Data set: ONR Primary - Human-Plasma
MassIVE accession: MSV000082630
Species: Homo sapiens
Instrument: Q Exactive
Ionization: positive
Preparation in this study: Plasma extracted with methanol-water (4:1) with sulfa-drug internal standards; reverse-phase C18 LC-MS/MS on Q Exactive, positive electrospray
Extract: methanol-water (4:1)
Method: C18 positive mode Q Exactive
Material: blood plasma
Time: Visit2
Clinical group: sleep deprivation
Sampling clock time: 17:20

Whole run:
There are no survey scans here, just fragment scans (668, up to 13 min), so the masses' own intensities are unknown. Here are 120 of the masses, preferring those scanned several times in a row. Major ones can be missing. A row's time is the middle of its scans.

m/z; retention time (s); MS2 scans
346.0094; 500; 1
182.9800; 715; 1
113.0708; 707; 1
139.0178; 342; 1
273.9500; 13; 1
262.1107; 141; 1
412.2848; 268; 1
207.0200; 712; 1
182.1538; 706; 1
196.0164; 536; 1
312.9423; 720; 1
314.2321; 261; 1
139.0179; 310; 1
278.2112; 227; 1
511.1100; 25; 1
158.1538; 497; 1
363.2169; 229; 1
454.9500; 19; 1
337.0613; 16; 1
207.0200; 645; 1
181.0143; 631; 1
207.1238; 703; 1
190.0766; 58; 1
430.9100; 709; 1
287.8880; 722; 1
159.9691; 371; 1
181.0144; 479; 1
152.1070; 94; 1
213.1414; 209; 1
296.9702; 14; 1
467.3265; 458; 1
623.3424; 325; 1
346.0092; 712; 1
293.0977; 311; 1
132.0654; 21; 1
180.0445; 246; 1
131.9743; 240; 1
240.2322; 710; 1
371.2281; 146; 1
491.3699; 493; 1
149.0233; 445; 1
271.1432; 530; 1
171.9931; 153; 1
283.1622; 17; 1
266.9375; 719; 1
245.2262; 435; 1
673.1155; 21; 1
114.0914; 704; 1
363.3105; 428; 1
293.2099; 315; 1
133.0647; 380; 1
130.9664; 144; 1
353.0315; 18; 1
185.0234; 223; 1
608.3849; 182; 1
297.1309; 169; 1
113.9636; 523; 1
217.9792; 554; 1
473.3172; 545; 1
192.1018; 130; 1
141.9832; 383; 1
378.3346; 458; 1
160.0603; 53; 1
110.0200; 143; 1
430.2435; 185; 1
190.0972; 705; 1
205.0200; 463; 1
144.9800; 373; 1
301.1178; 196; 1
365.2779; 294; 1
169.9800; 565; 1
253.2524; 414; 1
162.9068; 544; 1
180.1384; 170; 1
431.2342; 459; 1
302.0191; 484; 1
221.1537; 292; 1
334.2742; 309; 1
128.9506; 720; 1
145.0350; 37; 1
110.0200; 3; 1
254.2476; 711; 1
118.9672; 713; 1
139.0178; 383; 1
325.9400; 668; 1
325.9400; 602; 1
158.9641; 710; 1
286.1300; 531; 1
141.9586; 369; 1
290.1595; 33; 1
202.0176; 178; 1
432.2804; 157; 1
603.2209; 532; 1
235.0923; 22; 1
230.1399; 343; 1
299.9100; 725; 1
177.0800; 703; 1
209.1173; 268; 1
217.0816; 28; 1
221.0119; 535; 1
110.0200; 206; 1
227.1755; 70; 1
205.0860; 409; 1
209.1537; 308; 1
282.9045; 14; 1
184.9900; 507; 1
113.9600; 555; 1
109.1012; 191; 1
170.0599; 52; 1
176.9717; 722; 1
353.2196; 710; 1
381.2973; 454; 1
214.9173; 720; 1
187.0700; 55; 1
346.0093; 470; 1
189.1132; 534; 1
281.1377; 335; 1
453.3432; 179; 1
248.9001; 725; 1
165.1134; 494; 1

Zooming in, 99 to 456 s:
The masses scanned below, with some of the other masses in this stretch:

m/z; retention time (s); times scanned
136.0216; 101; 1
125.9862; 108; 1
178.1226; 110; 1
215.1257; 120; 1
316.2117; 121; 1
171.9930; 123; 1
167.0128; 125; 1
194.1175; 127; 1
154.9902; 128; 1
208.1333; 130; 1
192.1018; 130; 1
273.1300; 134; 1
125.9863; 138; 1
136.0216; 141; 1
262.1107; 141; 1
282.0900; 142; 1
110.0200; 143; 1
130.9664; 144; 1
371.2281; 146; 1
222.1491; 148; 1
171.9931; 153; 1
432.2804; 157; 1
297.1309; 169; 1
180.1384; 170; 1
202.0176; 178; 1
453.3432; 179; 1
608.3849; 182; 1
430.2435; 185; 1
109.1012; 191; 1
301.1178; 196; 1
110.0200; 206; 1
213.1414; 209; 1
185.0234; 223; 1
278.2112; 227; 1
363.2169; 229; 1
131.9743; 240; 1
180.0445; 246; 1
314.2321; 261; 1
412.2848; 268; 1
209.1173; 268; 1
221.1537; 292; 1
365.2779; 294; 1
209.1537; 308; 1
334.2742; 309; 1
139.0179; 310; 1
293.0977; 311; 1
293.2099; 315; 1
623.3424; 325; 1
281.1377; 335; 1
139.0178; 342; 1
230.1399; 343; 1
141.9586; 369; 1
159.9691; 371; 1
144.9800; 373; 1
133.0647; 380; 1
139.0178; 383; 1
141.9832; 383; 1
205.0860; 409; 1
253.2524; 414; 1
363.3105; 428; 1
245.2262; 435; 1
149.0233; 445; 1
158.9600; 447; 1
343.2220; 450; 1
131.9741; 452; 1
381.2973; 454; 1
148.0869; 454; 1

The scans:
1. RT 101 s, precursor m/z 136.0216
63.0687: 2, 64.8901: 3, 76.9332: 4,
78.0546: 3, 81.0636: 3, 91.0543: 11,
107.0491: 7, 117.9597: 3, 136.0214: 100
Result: Best ion formula, uncertain: C7H6NS+. This scan alone may not settle the call.

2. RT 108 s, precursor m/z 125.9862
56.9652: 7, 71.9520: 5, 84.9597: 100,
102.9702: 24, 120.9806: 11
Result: Probably not a sample metabolite as such: calcium adduct ion, CaC3H4NO2+.

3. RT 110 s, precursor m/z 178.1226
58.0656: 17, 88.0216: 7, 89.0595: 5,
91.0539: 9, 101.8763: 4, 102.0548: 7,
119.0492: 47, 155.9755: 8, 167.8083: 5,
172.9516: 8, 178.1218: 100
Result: Composition C11H16NO+; not identified further. This scan alone may not settle the call.
Structure candidates for C11H16NO [M]+, most likely first:
  (2-formylphenyl)methyl-trimethylazanium, C[N+](C)(C)Cc1ccccc1C=O, p=0.26
  trimethyl(phenacyl)azanium, C[N+](C)(C)CC(=O)c1ccccc1, p=0.15
  trimethyl-(4-methylbenzoyl)azanium, Cc1ccc(C(=O)[N+](C)(C)C)cc1, p=0.06
  [(E)-2-(4-hydroxyphenyl)ethenyl]-trimethylazanium, C[N+](C)(C)C=Cc1ccc(O)cc1, p=0.04
  (3-formylphenyl)methyl-trimethylazanium, C[N+](C)(C)Cc1cccc(C=O)c1, p=0.04
  other, p=0.45
Peaks:
  58.0656 C3H8N+
  91.0539 C7H7+
  119.0492 C8H7O+
  178.1218 C11H16NO+ precursor

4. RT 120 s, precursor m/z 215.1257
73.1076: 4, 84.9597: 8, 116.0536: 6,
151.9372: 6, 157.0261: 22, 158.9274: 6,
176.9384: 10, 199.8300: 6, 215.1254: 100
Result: Reads as inorganic or metal-containing ion. This scan alone may not settle the call.

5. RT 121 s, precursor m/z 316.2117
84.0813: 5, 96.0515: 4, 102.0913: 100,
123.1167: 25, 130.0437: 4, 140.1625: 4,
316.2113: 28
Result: Ion C16H30NO5+, likely [M+H]+ of C16H29NO5; structure open. Class: Fatty Acyls.
Structure candidates for C16H29NO5 [M+H]+, most likely first:
  COC(=O)CCC(=O)OCCN1C(C)(C)CC(O)CC1(C)C, p=0.11
  CC1(C)CC(OC(=O)CCCC(=O)O)CC(C)(C)N1CCO (in silico), p=0.03
  COC(=O)CCC(=O)OC1CC(C)(C)N(CCO)C(C)(C)C1 (in silico), p=0.03
  other, p=0.83
Peaks:
  84.0813 C5H10N+
  102.0913 C5H12NO+
  123.1167 C9H15+
  316.2113 C16H30NO5+ precursor

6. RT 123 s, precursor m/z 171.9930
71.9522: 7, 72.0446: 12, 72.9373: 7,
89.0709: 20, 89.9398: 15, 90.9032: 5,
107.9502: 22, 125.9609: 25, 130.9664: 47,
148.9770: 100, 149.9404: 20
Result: Reads as inorganic or metal-containing ion.

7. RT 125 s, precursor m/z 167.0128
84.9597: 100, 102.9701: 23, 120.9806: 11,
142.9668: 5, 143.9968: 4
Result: Reads as inorganic or metal-containing ion.

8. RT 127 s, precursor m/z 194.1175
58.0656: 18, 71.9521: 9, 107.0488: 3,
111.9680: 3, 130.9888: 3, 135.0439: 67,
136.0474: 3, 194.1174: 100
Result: Tentatively (4-carboxyphenyl)methyl-trimethylazanium, C[N+](C)(C)Cc1ccc(C(=O)O)cc1 or a related isomer (C11H16NO2, [M]+).
Structure candidates for C11H16NO2 [M]+, most likely first:
  (4-carboxyphenyl)methyl-trimethylazanium, C[N+](C)(C)Cc1ccc(C(=O)O)cc1, p=0.39
  (3-carboxyphenyl)methyl-trimethylazanium, C[N+](C)(C)Cc1cccc(C(=O)O)c1, p=0.06
  other, p=0.55
Peaks:
  58.0656 C3H8N+
  107.0488 C7H7O+
  135.0439 C8H7O2+
  194.1174 C11H16NO2+ precursor

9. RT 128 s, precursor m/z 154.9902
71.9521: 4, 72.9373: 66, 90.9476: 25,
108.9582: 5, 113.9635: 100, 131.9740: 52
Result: Reads as inorganic or metal-containing ion.

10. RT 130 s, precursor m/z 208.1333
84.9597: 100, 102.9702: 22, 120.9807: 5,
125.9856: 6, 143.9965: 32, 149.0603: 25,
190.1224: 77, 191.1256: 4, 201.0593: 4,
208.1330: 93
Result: Composition C12H18NO2+; not identified further. This scan alone may not settle the call.

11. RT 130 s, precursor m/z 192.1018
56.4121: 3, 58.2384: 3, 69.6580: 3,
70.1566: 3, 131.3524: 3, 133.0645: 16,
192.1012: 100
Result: Composition C11H14NO2+; not identified further. This scan alone may not settle the call.
Peaks:
  133.0645 C9H9O+
  192.1012 C11H14NO2+ precursor

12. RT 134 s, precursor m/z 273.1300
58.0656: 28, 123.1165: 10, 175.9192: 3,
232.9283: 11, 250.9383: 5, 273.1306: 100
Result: Reads as inorganic or metal-containing ion. This scan alone may not settle the call.

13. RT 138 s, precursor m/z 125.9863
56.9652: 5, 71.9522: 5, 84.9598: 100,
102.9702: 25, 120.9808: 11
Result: Probably not a sample metabolite as such: calcium adduct ion, CaC3H4NO2+.

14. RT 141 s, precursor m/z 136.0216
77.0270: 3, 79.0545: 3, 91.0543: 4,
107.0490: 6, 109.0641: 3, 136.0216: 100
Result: Best ion formula, uncertain: C7H6NS+.

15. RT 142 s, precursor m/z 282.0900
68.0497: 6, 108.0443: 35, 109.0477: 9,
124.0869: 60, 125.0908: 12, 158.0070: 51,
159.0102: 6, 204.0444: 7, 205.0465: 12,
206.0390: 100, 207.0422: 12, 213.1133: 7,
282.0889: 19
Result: Low-mass fragments fit 124.0869 C6H10N3+, 108.0443 C6H6NO+, 68.0497 C4H6N+.

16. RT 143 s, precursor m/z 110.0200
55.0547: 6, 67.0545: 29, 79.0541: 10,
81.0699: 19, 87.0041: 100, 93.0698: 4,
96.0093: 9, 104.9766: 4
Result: Reads as inorganic or metal-containing ion. This scan alone may not settle the call.

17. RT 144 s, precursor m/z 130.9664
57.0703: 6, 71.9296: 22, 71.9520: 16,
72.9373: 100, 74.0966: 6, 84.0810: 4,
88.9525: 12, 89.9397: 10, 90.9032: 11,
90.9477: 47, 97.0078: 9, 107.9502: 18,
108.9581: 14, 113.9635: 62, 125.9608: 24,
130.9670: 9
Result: Reads as inorganic or metal-containing ion.

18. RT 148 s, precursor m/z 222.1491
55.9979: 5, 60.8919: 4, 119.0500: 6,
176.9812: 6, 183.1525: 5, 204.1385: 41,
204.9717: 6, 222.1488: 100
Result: Best ion formula, uncertain: C13H20NO2+.
Peaks:
  119.0500 C8H7O+
  204.1385 C13H18NO+
  222.1488 C13H20NO2+ precursor

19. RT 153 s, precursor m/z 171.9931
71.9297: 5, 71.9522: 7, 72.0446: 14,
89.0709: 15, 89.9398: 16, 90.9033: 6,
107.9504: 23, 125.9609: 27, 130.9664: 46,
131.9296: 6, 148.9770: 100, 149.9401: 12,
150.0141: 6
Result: Reads as inorganic or metal-containing ion.

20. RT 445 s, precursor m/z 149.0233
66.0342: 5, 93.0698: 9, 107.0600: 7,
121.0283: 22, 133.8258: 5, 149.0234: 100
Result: Composition C8H5O3+; not identified further.

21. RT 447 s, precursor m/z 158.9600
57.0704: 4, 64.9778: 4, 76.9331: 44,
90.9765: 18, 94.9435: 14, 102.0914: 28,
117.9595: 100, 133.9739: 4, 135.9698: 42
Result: Reads as inorganic or metal-containing ion.

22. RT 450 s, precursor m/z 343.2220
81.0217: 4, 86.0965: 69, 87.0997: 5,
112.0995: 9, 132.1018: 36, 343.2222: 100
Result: Ion C17H31N2O5+, likely [M+H]+ of C17H30N2O5; structure open. Class: Carboxylic acids and derivatives. This scan alone may not settle the call.
Peaks:
  86.0965 C5H12N+
  132.1018 C6H14NO2+
  343.2222 C17H31N2O5+ precursor

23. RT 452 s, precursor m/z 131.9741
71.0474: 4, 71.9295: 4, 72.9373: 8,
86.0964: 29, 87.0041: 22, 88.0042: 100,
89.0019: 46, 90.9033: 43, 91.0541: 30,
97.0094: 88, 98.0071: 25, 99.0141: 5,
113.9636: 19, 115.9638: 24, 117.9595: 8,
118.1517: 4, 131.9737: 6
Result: Neutral losses: H2O to 113.9636.

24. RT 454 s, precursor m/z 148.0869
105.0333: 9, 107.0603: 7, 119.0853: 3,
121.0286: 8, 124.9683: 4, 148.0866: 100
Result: Best ion formula, uncertain: C8H10N3+.

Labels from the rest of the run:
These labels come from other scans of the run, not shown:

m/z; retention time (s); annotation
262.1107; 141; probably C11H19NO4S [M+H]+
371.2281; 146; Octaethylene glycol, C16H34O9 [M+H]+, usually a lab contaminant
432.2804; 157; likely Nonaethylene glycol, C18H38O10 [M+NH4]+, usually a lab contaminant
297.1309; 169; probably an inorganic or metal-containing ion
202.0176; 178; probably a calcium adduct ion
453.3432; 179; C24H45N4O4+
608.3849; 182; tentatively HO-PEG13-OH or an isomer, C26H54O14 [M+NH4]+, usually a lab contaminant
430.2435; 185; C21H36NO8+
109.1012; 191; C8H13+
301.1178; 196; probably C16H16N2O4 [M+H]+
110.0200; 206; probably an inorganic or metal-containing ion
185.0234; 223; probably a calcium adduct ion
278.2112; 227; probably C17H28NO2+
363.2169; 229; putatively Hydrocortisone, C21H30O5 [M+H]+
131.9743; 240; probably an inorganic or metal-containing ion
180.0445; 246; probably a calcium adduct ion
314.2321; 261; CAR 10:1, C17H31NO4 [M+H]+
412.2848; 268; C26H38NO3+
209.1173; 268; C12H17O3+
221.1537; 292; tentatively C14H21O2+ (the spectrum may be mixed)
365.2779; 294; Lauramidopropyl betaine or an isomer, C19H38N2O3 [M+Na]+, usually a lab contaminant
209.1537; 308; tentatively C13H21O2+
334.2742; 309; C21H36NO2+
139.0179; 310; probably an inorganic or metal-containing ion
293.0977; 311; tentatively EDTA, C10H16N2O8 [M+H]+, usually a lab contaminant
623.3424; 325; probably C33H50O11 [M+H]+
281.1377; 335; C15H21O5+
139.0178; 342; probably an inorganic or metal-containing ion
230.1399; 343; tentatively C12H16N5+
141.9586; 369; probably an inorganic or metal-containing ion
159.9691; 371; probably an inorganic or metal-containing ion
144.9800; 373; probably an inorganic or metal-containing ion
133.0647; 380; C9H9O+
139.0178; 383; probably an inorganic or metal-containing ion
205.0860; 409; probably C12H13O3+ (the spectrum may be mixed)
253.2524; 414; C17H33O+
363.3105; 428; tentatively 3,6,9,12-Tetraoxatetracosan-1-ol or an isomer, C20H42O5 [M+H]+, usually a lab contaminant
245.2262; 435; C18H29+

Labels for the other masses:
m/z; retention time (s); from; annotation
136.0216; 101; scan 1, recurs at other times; tentatively C7H6NS+ (perhaps background, or a peak's tail)
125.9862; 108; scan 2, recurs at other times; probably a calcium adduct ion (perhaps background, or a peak's tail)
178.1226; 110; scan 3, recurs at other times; probably C11H16NO+ (perhaps background, or a peak's tail)
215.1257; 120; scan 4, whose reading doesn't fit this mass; unknown
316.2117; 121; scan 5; probably C16H29NO5 [M+H]+
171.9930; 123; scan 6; probably an inorganic or metal-containing ion
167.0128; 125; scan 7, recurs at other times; probably an inorganic or metal-containing ion (perhaps background, or a peak's tail)
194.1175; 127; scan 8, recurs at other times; tentatively (4-carboxyphenyl)methyl-trimethylazanium or an isomer, C11H16NO2 [M]+, usually a lab contaminant (perhaps background, or a peak's tail)
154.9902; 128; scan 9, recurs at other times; probably an inorganic or metal-containing ion (perhaps background, or a peak's tail)
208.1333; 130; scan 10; probably C12H18NO2+
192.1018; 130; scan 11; probably C11H14NO2+
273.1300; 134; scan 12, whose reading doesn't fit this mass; unknown
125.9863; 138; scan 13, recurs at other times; probably a calcium adduct ion (perhaps background, or a peak's tail)
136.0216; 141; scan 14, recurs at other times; tentatively C7H6NS+ (perhaps background, or a peak's tail)
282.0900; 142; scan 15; unknown
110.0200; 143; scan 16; probably an inorganic or metal-containing ion
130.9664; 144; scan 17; probably an inorganic or metal-containing ion
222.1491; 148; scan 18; tentatively C13H20NO2+
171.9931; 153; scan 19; probably an inorganic or metal-containing ion
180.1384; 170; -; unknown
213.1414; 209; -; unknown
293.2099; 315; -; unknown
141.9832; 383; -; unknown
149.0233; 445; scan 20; probably C8H5O3+
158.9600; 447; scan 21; probably an inorganic or metal-containing ion
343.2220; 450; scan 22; probably C17H30N2O5 [M+H]+
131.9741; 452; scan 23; unknown
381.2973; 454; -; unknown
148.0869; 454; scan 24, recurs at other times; tentatively C8H10N3+ (perhaps background, or a peak's tail)